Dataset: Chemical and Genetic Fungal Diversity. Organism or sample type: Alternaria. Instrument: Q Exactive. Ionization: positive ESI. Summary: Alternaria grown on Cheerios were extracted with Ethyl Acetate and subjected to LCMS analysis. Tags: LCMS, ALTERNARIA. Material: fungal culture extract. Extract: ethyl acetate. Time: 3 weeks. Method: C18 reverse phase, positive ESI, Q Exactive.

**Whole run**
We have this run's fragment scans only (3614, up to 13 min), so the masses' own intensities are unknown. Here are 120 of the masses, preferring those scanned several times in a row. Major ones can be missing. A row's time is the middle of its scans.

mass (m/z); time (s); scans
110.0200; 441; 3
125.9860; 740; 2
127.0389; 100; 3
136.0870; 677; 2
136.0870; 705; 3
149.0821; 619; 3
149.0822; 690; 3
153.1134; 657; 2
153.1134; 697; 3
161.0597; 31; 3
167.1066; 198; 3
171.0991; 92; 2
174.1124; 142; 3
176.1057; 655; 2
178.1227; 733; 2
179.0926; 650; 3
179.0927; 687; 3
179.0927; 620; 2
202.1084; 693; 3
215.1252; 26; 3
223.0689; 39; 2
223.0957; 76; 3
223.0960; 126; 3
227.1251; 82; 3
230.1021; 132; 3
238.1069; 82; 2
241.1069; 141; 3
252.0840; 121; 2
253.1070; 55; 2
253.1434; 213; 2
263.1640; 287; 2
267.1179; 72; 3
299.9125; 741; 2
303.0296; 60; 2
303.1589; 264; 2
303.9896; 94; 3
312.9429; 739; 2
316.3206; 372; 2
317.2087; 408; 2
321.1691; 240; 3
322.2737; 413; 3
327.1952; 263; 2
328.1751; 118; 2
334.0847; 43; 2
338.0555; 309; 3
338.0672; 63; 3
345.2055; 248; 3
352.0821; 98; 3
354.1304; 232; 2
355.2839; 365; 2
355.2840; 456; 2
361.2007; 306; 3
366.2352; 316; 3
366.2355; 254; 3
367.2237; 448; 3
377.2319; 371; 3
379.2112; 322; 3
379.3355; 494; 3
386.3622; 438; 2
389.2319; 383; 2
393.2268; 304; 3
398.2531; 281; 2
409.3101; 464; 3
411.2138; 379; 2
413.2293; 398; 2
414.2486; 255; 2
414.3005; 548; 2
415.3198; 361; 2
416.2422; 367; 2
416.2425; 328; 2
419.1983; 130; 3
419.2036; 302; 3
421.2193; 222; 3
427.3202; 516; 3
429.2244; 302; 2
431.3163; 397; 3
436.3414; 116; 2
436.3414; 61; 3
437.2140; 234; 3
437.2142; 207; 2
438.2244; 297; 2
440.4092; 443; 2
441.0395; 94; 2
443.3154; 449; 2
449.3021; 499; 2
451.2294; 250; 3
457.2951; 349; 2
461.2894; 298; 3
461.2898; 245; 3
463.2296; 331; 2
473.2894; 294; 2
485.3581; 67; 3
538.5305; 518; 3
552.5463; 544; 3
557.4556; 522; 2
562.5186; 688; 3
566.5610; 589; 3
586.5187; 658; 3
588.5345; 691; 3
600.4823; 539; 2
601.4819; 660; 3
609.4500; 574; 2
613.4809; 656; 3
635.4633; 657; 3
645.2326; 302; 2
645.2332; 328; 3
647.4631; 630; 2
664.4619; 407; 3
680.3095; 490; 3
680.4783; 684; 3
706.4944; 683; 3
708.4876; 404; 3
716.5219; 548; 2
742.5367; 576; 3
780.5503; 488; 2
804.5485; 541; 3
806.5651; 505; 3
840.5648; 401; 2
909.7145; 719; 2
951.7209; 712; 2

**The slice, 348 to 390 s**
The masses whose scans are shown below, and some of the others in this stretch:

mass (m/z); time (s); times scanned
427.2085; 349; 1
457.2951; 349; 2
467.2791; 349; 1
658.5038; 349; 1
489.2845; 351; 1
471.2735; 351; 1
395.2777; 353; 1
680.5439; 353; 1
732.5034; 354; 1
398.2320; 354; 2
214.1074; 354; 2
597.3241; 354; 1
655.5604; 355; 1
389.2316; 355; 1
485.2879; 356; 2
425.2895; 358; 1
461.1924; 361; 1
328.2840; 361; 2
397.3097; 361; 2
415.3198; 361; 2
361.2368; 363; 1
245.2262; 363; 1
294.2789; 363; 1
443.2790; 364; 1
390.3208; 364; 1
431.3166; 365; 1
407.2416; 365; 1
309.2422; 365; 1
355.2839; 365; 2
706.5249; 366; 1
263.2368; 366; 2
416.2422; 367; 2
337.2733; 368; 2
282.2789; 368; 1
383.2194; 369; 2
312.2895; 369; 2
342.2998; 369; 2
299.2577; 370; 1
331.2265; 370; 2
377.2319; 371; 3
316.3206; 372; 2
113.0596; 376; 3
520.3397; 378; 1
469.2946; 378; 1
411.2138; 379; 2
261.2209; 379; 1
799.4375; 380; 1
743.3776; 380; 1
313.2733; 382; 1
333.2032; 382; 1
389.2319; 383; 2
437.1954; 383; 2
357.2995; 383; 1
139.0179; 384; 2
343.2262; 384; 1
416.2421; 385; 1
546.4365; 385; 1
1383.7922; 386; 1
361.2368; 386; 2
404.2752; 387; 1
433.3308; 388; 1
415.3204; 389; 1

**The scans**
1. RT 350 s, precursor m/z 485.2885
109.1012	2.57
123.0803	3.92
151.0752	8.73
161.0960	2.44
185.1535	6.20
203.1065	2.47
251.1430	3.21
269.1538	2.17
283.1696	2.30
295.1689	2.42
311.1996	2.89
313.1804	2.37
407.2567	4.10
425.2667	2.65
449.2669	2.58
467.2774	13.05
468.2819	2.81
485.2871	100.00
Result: Tentative composition C27H42NaO6+. A better scan would help confirm this. (p = 0.84).
Peaks: 109.1012 C8H13+; 123.0803 C8H11O+; 151.0752 C9H11O2+; 161.0960 C11H13O+; 185.1535 C11H21O2+; 203.1065 C13H15O2+; 251.1430 C18H19O+; 269.1538 C18H21O2+; 283.1696 C19H23O2+; 311.1996 C21H27O2+; 313.1804 C20H25O3+; 425.2667 C25H38NaO4+ loss of C2H4O2; 467.2774 C27H40NaO5+ loss of H2O; 485.2871 precursor

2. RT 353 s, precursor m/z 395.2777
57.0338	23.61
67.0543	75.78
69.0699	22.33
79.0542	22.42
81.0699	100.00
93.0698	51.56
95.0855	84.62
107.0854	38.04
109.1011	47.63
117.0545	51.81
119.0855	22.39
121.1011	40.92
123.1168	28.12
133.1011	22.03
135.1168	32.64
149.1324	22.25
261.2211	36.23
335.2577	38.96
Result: C23H39O5+; most likely C23H38O5 as [M+H]+. No structure assigned. (p = 0.92).
Peaks: 57.0338 C3H5O+; 67.0543 C5H7+; 69.0699 C5H9+; 79.0542 C6H7+; 81.0699 C6H9+; 93.0698 C7H9+; 95.0855 C7H11+; 107.0854 C8H11+; 109.1011 C8H13+; 117.0545 C5H9O3+; 119.0855 C9H11+; 123.1168 C9H15+; 133.1011 C10H13+; 135.1168 C10H15+; 149.1324 C11H17+; 261.2211 C18H29O+ loss of C5H10O4; 335.2577 C21H35O3+ loss of C2H4O2

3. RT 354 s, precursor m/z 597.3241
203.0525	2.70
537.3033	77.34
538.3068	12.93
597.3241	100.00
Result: C29H50NaO11+; most likely C29H50O11 as [M+Na]+. No structure assigned. (p = 0.99).
Peaks: 537.3033 C27H46NaO9+ loss of C2H4O2; 597.3241 precursor

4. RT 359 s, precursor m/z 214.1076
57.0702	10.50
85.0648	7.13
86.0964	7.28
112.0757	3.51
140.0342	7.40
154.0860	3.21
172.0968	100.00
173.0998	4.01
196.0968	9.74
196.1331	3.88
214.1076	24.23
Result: C10H16NO4+; most likely C10H15NO4 as [M+H]+. No structure assigned. (p = 0.70).
Peaks: 57.0702 C4H9+ loss of C6H7NO4; 85.0648 C5H9O+ loss of C5H7NO3; 86.0964 C5H12N+ loss of C5H4O4; 140.0342 C6H6NO3+ loss of C4H10O; 172.0968 C8H14NO3+ loss of C2H2O; 196.0968 C10H14NO3+ loss of H2O; 214.1076 precursor

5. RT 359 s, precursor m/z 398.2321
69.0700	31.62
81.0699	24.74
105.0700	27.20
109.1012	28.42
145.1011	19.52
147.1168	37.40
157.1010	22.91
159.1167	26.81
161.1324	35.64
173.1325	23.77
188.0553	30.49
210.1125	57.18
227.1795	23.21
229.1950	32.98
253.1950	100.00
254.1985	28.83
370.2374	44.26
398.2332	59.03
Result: Ion formula C24H32NO4+; adduct and structure open. (p = 0.95).
Peaks: 69.0700 C5H9+; 81.0699 C6H9+; 105.0700 C8H9+; 109.1012 C8H13+; 145.1011 C11H13+; 147.1168 C11H15+; 157.1010 C12H13+; 159.1167 C12H15+; 161.1324 C12H17+; 173.1325 C13H17+; 210.1125 C11H16NO3+ loss of C13H16O; 227.1795 C17H23+ loss of C7H9NO4; 229.1950 C17H25+ loss of C7H7NO4; 253.1950 C19H25+ loss of C5H7NO4; 370.2374 C23H32NO3+ loss of CO; 398.2332 precursor

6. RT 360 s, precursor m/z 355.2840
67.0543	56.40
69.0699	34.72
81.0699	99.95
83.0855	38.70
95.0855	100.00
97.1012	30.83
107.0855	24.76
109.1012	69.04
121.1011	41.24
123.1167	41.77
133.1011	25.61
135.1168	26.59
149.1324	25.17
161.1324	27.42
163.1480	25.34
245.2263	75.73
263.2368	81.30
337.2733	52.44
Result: Ion formula C21H39O4+; adduct and structure open. (p = 1.00).
Peaks: 67.0543 C5H7+; 69.0699 C5H9+; 81.0699 C6H9+; 83.0855 C6H11+; 95.0855 C7H11+; 97.1012 C7H13+; 107.0855 C8H11+; 109.1012 C8H13+; 123.1167 C9H15+; 133.1011 C10H13+; 135.1168 C10H15+; 149.1324 C11H17+; 161.1324 C12H17+; 163.1480 C12H19+ loss of C9H20O4; 245.2263 C18H29+; 263.2368 C18H31O+ loss of C3H8O3; 337.2733 C21H37O3+ loss of H2O

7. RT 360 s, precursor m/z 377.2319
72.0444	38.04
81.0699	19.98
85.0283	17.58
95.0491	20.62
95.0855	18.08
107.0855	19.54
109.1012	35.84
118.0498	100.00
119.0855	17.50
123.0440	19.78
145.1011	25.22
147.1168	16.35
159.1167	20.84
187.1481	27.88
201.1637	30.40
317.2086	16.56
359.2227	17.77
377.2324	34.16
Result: C22H33O5+; most likely C22H32O5 as [M+H]+. No structure assigned. (p = 0.72).
Peaks: 81.0699 C6H9+; 85.0283 C4H5O2+; 95.0491 C6H7O+; 95.0855 C7H11+; 107.0855 C8H11+; 109.1012 C8H13+; 119.0855 C9H11+; 123.0440 C7H7O2+; 145.1011 C11H13+; 147.1168 C11H15+; 159.1167 C12H15+; 187.1481 C14H19+ loss of C8H14O5; 201.1637 C15H21+ loss of C7H12O5; 359.2227 C22H31O4+ loss of H2O; 377.2324 precursor

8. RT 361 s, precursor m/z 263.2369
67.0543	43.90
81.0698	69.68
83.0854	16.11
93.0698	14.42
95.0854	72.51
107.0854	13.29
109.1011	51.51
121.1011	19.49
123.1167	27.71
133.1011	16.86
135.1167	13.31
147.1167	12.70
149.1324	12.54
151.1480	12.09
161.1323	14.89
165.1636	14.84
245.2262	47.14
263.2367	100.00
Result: Ion formula C18H31O+; adduct and structure open. (p = 1.00). Class: Fatty Acyls.
Peaks: 67.0543 C5H7+ loss of C13H24O; 81.0698 C6H9+ loss of C12H22O; 83.0854 C6H11+ loss of C12H20O; 93.0698 C7H9+ loss of C11H22O; 95.0854 C7H11+ loss of C11H20O; 107.0854 C8H11+ loss of C10H20O; 109.1011 C8H13+ loss of C10H18O; 123.1167 C9H15+ loss of C9H16O; 133.1011 C10H13+ loss of C8H18O; 135.1167 C10H15+ loss of C8H16O; 147.1167 C11H15+ loss of C7H16O; 149.1324 C11H17+ loss of C7H14O; 151.1480 C11H19+ loss of C7H12O; 161.1323 C12H17+ loss of C6H14O; 165.1636 C12H21+ loss of C6H10O; 245.2262 C18H29+ loss of H2O; 263.2367 precursor

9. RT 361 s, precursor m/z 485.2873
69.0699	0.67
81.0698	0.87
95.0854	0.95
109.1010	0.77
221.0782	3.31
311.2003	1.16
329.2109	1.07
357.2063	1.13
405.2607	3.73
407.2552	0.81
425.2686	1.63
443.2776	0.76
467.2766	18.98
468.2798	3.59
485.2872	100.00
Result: C27H42NaO6+; most likely C27H42O6 as [M+Na]+. No structure assigned. (p = 0.92). Class: Steroids and steroid derivatives.
Ranked candidates for C27H42O6 [M+Na]+: 3-dehydroecdysone, CC(C(O)CCC(C)(C)O)C1CCC2(O)C3=CC(=O)C4CC(=O)C(O)CC4(C)C3CCC12C: 0.15; Podecdysone B, CC(C)(O)CCC(O)C(C)(O)C1CC=C2C3=C(CCC21C)C1(C)CC(O)C(O)CC1C(=O)C3: 0.07; shidasterone, CC1(C)CCC(C(C)(O)C2CCC3(O)C4=CC(=O)C5CC(O)C(O)CC5(C)C4CCC23C)O1: 0.06; none of these: 0.72
Peaks: 81.0698 C6H9+; 95.0854 C7H11+; 109.1010 C8H13+; 221.0782 C10H14NaO4+; 311.2003 C21H27O2+; 329.2109 C21H29O3+ loss of C6H13NaO3; 357.2063 C22H29O4+; 405.2607 C22H38NaO5+ loss of C5H4O; 407.2552 C25H36NaO3+ loss of C2H6O3; 425.2686 C27H37O4+; 467.2766 C27H40NaO5+ loss of H2O; 485.2872 precursor

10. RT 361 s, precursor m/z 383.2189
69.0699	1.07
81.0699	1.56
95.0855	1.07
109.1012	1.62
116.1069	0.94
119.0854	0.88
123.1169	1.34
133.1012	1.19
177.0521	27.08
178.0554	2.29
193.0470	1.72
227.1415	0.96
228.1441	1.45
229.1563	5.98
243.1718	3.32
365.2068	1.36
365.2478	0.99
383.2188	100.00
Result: C22H32NaO4+; most likely C22H32O4 as [M+Na]+. No structure assigned. (p = 0.99).
Peaks: 81.0699 C6H9+; 109.1012 C8H13+; 123.1169 C9H15+; 133.1012 C10H13+; 177.0521 C8H10NaO3+; 193.0470 C8H10NaO4+ loss of C14H22; 229.1563 C14H22NaO+ loss of C8H10O3; 243.1718 C15H24NaO+ loss of C7H8O3; 383.2188 precursor

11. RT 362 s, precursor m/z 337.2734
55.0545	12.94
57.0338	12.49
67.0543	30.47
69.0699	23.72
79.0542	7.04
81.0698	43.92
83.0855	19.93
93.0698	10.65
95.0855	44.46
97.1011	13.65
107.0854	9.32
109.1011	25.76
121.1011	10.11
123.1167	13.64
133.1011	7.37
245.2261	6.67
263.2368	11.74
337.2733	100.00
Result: Ion formula C21H37O3+; adduct and structure open. (p = 1.00).
Peaks: 55.0545 C4H7+; 57.0338 C3H5O+; 67.0543 C5H7+; 69.0699 C5H9+; 79.0542 C6H7+; 81.0698 C6H9+; 83.0855 C6H11+; 93.0698 C7H9+; 95.0855 C7H11+; 97.1011 C7H13+; 107.0854 C8H11+; 109.1011 C8H13+; 123.1167 C9H15+; 133.1011 C10H13+; 245.2261 C18H29+ loss of C3H8O3; 263.2368 C18H31O+ loss of C3H6O2; 337.2733 precursor

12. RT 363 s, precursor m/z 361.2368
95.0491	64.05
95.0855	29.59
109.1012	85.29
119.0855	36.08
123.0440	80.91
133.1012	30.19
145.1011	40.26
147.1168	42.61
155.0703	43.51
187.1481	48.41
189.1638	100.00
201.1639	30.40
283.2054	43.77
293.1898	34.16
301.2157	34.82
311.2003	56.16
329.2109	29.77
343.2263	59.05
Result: C22H33O4+; most likely C22H32O4 as [M+H]+. No structure assigned. (p = 0.78).
Peaks: 95.0491 C6H7O+; 95.0855 C7H11+; 109.1012 C8H13+; 119.0855 C9H11+; 123.0440 C7H7O2+; 133.1012 C10H13+; 145.1011 C11H13+; 147.1168 C11H15+; 155.0703 C8H11O3+; 187.1481 C14H19+ loss of C8H14O4; 189.1638 C14H21+ loss of C8H12O4; 201.1639 C15H21+ loss of C7H12O4; 283.2054 C20H27O+ loss of C2H6O3; 293.1898 C21H25O+; 301.2157 C20H29O2+ loss of C2H4O2; 311.2003 C21H27O2+; 329.2109 C21H29O3+ loss of CH4O; 343.2263 C22H31O3+ loss of H2O

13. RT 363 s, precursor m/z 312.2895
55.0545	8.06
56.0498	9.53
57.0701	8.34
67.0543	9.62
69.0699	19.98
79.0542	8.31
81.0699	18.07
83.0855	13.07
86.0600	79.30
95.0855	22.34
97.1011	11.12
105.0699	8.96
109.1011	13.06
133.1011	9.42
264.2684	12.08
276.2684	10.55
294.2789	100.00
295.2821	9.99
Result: Ion formula C19H38NO2+; adduct and structure open. (p = 1.00).
Peaks: 55.0545 C4H7+; 56.0498 C3H6N+; 57.0701 C4H9+; 67.0543 C5H7+; 69.0699 C5H9+; 79.0542 C6H7+; 81.0699 C6H9+; 83.0855 C6H11+; 86.0600 C4H8NO+; 95.0855 C7H11+; 97.1011 C7H13+; 105.0699 C8H9+; 109.1011 C8H13+; 133.1011 C10H13+; 264.2684 C18H34N+ loss of CH4O2; 276.2684 C19H34N+ loss of 2 H2O; 294.2789 C19H36NO+ loss of H2O

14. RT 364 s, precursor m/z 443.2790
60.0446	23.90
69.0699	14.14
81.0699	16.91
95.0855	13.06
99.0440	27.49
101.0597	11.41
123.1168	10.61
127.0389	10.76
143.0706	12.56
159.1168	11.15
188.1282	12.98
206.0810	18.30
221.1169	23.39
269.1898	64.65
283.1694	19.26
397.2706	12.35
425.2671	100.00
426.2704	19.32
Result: Ion formula C27H39O5+; adduct and structure open. (p = 0.99).
Peaks: 69.0699 C5H9+; 81.0699 C6H9+; 95.0855 C7H11+; 99.0440 C5H7O2+; 101.0597 C5H9O2+; 123.1168 C9H15+; 127.0389 C6H7O3+; 143.0706 C7H11O3+; 159.1168 C12H15+; 221.1169 C13H17O3+; 269.1898 C19H25O+ loss of C8H14O4; 283.1694 C19H23O2+ loss of C8H16O3; 425.2671 C27H37O4+ loss of H2O

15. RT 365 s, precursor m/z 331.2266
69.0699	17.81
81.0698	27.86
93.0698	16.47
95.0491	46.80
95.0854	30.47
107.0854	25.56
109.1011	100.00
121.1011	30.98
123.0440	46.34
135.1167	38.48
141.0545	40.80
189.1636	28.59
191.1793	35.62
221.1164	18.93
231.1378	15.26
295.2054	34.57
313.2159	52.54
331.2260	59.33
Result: Ion formula C21H31O3+; adduct and structure open. (p = 1.00). Class: Prenol lipids.
Peaks: 69.0699 C5H9+; 81.0698 C6H9+; 93.0698 C7H9+; 95.0491 C6H7O+; 95.0854 C7H11+; 107.0854 C8H11+; 109.1011 C8H13+; 123.0440 C7H7O2+; 135.1167 C10H15+ loss of C11H16O3; 141.0545 C7H9O3+ loss of C14H22; 189.1636 C14H21+ loss of C7H10O3; 191.1793 C14H23+ loss of C7H8O3; 221.1164 C13H17O3+ loss of C8H14; 231.1378 C15H19O2+ loss of C6H12O; 295.2054 C21H27O+ loss of 2 H2O; 313.2159 C21H29O2+ loss of H2O; 331.2260 precursor

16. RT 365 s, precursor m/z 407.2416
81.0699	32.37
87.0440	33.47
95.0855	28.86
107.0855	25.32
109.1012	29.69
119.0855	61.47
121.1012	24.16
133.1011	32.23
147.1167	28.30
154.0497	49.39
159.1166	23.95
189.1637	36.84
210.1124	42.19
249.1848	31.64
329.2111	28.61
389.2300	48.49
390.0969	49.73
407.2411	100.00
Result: C23H35O6+; most likely C23H34O6 as [M+H]+. No structure assigned. A better scan would help confirm this. (p = 0.87).
Peaks: 81.0699 C6H9+; 87.0440 C4H7O2+; 95.0855 C7H11+; 107.0855 C8H11+; 109.1012 C8H13+; 119.0855 C9H11+; 133.1011 C10H13+; 147.1167 C11H15+; 159.1166 C12H15+; 189.1637 C14H21+; 249.1848 C16H25O2+ loss of C7H10O4; 329.2111 C21H29O3+ loss of C2H6O3; 407.2411 precursor

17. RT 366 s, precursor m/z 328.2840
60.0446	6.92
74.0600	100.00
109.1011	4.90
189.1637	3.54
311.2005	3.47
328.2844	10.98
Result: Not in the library, but it fragments like 3-hydroxyhexadecanoyl serine (CCCCCCCCCCCCCC(O)CC(=O)NC(CO)C(=O)O) offset by -31.9898 = -O2. Formula C19H37NO3, [M+H]+. Treat the relationship as a lead only.
Peaks: 60.0446 C2H6NO+; 74.0600 C3H8NO+; 109.1011 C8H13+; 328.2844 precursor

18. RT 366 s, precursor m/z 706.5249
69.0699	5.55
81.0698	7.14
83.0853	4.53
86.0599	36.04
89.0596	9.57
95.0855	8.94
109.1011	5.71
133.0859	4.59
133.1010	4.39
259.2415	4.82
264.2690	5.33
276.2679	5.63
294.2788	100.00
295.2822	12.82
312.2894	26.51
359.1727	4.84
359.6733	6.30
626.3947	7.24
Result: Tentative formulas, best first: C41H72NO8+, score 0.80. Top candidate: [M+H]+ of C41H71NO8. Under C41H72NO8+: peaks explained: 312.2894 C19H38NO2+, 294.2788 C19H36NO+, 276.2679 C19H34N+, 264.2690 C18H34N+, 259.2415 C19H31+, 133.1010 C10H13+, 109.1011 C8H13+, 95.0855 C7H11+, 86.0599 C4H8NO+, 83.0853 C6H11+, 81.0698 C6H9+, 69.0699 C5H9+. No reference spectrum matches.

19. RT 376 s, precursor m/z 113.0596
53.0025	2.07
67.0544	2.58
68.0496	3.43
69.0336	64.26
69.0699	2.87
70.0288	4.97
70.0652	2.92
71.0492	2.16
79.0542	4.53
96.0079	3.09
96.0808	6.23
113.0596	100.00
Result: Tentatively (Hydroxyethyl)methacrylate, C=C(C)C(=O)OCCO (C6H10O3, [M+H-H2O]+). (p = 0.67).
Ranked candidates for C6H10O3 [M+H-H2O]+: (Hydroxyethyl)methacrylate, C=C(C)C(=O)OCCO: 0.67; none of these: 0.33
Peaks: 67.0544 C5H7+ loss of CH2O2; 69.0336 C4H5O+ loss of C2H4O; 69.0699 C5H9+ loss of CO2; 113.0596 precursor

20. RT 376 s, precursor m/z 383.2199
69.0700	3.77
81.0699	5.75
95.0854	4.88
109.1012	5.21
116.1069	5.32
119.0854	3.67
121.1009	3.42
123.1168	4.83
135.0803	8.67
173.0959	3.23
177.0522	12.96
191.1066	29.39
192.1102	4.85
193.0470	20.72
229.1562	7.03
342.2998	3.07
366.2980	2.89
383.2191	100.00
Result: Tentative composition C22H32NaO4+. (p = 0.60).
Peaks: 69.0700 C5H9+; 81.0699 C6H9+; 95.0854 C7H11+; 109.1012 C8H13+; 119.0854 C9H11+; 123.1168 C9H15+; 135.0803 C9H11O+; 173.0959 C12H13O+; 177.0522 C8H10NaO3+; 191.1066 C12H15O2+ loss of C10H17NaO2; 193.0470 C8H10NaO4+ loss of C14H22; 229.1562 C14H22NaO+ loss of C8H10O3; 383.2191 precursor

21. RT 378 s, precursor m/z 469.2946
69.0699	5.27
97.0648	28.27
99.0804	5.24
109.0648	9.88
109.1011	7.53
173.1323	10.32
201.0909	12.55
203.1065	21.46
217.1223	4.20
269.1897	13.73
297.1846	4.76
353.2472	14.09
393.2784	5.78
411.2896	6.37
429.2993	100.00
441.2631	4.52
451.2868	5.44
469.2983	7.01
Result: Tentative composition C29H41O5+. Another ion of the same compound would help confirm this. (p = 0.74).
Peaks: 69.0699 C5H9+; 97.0648 C6H9O+; 99.0804 C6H11O+; 109.0648 C7H9O+; 109.1011 C8H13+; 173.1323 C13H17+; 201.0909 C13H13O2+; 203.1065 C13H15O2+; 217.1223 C14H17O2+; 269.1897 C19H25O+; 297.1846 C20H25O2+ loss of C9H16O3; 353.2472 C24H33O2+ loss of C5H8O3; 393.2784 C27H37O2+ loss of C2H4O3; 411.2896 C27H39O3+ loss of C2H2O2; 441.2631 C27H37O5+ loss of C2H4; 469.2983 precursor

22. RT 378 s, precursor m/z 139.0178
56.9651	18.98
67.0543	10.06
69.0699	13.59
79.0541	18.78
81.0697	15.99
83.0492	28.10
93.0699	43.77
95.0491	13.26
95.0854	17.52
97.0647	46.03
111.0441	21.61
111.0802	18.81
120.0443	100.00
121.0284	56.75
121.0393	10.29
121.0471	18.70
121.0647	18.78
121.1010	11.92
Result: Likely calcium adduct ion: CaC4H7N2O+. A better scan would help confirm this. (p = 0.77)

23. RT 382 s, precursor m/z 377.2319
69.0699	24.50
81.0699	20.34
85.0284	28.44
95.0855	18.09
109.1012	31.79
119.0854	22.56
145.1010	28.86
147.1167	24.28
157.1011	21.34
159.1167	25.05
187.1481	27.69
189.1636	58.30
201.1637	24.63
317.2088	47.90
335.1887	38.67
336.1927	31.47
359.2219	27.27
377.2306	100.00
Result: Tentative composition C22H33O5+. (p = 0.55).
Peaks: 69.0699 C5H9+; 81.0699 C6H9+; 85.0284 C4H5O2+; 95.0855 C7H11+; 109.1012 C8H13+; 119.0854 C9H11+; 145.1010 C11H13+; 147.1167 C11H15+; 157.1011 C12H13+; 159.1167 C12H15+; 187.1481 C14H19+ loss of C8H14O5; 189.1636 C14H21+ loss of C8H12O5; 201.1637 C15H21+ loss of C7H12O5; 336.1927 C19H28O5+•; 359.2219 C22H31O4+ loss of H2O; 377.2306 precursor

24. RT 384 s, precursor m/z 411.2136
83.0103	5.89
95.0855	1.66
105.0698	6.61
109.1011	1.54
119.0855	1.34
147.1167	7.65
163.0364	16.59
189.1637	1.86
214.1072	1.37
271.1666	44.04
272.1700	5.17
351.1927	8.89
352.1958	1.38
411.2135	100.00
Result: C23H32NaO5+; most likely C23H32O5 as [M+Na]+. No structure assigned. (p = 0.93).
Ranked candidates for C23H32O5 [M+Na]+: Tricycloalternarene b, CC(=O)OCC(C)=CCCC(C)C1=CCC2(C)OC3=C(CC12)C(=O)C(O)CC3: 0.11; none of these: 0.89
Peaks: 83.0103 C2H4NaO2+; 105.0698 C8H9+; 147.1167 C11H15+; 163.0364 C7H8NaO3+; 189.1637 C14H21+; 271.1666 C16H24NaO2+ loss of C7H8O3; 351.1927 C21H28NaO3+ loss of C2H4O2; 411.2135 precursor

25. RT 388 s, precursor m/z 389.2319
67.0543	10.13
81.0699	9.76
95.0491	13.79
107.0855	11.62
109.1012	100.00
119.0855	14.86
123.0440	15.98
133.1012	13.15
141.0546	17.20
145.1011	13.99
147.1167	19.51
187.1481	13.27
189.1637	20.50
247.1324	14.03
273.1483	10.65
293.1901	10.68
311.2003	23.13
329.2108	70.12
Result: Appears at about the same time as scan 24, and the two masses fit one molecule, C23H32O5, as [M+Na]+ there and [M+H]+ here. The ion is then C23H33O5+.
Ranked candidates for C23H32O5 [M+H]+: Tricycloalternarene b, CC(=O)OCC(C)=CCCC(C)C1=CCC2(C)OC3=C(CC12)C(=O)C(O)CC3: 0.11; CC(=O)OC(C)(C)C=CCC(C)C1=CCC2(C)OC3=C(CC12)C(=O)C(O)CC3 (in silico): 0.04; CC(=O)OCC(C)=CCCC(C)C1=CCC2(C)OC3=C(CC12)C(=O)CCC3O (in silico): 0.04; none of these: 0.81
Peaks: 67.0543 C5H7+; 81.0699 C6H9+; 95.0491 C6H7O+; 107.0855 C8H11+; 109.1012 C8H13+; 119.0855 C9H11+; 123.0440 C7H7O2+; 133.1012 C10H13+; 141.0546 C7H9O3+; 145.1011 C11H13+; 147.1167 C11H15+; 187.1481 C14H19+; 189.1637 C14H21+; 247.1324 C15H19O3+ loss of C8H14O2; 273.1483 C17H21O3+ loss of C6H12O2; 293.1901 C21H25O+; 311.2003 C21H27O2+ loss of C2H6O3; 329.2108 C21H29O3+ loss of C2H4O2

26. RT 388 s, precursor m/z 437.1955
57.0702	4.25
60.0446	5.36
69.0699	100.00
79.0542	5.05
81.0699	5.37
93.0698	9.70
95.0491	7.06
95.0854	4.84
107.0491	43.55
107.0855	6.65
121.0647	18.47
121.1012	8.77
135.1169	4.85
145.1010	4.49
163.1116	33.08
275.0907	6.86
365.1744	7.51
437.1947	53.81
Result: Tentative composition C26H29O6+. (p = 0.56).
Peaks: 57.0702 C4H9+; 69.0699 C5H9+; 79.0542 C6H7+; 81.0699 C6H9+; 93.0698 C7H9+; 95.0491 C6H7O+; 95.0854 C7H11+; 107.0491 C7H7O+; 107.0855 C8H11+; 121.0647 C8H9O+; 135.1169 C10H15+; 145.1010 C11H13+; 163.1116 C11H15O+; 275.0907 C15H15O5+ loss of C11H14O; 365.1744 C23H25O4+ loss of C3H4O2; 437.1947 precursor

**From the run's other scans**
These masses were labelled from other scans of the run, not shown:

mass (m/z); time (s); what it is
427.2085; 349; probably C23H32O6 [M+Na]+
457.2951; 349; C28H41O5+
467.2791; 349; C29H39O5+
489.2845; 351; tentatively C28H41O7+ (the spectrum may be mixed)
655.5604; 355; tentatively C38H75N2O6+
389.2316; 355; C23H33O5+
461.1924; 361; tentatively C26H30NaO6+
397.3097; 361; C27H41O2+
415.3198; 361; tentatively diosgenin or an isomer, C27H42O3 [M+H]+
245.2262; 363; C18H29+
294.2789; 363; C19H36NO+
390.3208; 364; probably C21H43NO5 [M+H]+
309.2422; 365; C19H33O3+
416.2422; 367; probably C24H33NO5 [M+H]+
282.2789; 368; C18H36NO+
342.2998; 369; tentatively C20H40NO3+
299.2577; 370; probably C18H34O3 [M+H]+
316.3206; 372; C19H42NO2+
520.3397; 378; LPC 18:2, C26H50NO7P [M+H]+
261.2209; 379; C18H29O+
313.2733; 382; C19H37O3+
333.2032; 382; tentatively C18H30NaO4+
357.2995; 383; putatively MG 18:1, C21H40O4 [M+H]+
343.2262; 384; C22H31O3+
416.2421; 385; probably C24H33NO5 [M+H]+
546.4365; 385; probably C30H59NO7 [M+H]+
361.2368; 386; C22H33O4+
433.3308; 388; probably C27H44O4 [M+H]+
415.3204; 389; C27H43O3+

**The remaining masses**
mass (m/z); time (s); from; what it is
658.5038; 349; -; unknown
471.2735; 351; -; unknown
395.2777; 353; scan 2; probably C23H38O5 [M+H]+
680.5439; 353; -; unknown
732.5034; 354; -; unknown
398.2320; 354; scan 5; C24H32NO4+
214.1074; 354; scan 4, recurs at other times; probably C10H15NO4 [M+H]+ (perhaps background, or a peak's tail)
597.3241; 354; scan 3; probably C29H50O11 [M+Na]+
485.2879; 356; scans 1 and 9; probably C27H42O6 [M+Na]+
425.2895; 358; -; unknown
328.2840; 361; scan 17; probably C19H37NO3 [M+H]+
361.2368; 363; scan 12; probably C22H32O4 [M+H]+
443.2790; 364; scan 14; C27H39O5+
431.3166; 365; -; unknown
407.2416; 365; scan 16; probably C23H34O6 [M+H]+
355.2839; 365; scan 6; C21H39O4+
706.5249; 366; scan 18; unknown
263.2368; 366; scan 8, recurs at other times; C18H31O+ (perhaps background, or a peak's tail)
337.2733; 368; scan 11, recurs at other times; C21H37O3+ (perhaps background, or a peak's tail)
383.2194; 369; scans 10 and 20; probably C22H32O4 [M+Na]+
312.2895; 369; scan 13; C19H38NO2+
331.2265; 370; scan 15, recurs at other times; C21H31O3+ (perhaps background, or a peak's tail)
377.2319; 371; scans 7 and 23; probably C22H32O5 [M+H]+
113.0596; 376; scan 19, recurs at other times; tentatively (Hydroxyethyl)methacrylate, C6H10O3 [M+H-H2O]+, usually a lab contaminant (perhaps background, or a peak's tail)
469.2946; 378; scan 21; tentatively C29H41O5+
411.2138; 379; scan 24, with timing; probably [M+Na]+ of the molecule that gives 389.2319 (C23H32O5)
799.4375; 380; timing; probably [2M+Na]+ of the molecule that gives 389.2319 (C23H32O5)
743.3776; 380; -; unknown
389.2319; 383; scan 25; probably C23H32O5 [M+H]+
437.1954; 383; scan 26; tentatively C26H29O6+
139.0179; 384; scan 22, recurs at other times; probably a calcium adduct ion (perhaps background, or a peak's tail)
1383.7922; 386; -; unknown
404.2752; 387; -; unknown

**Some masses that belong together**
- At 383 s, 3 masses probably come from one molecule, C23H32O5: 389.2319 [M+H]+, 411.2138 [M+Na]+ and 799.4375 [2M+Na]+.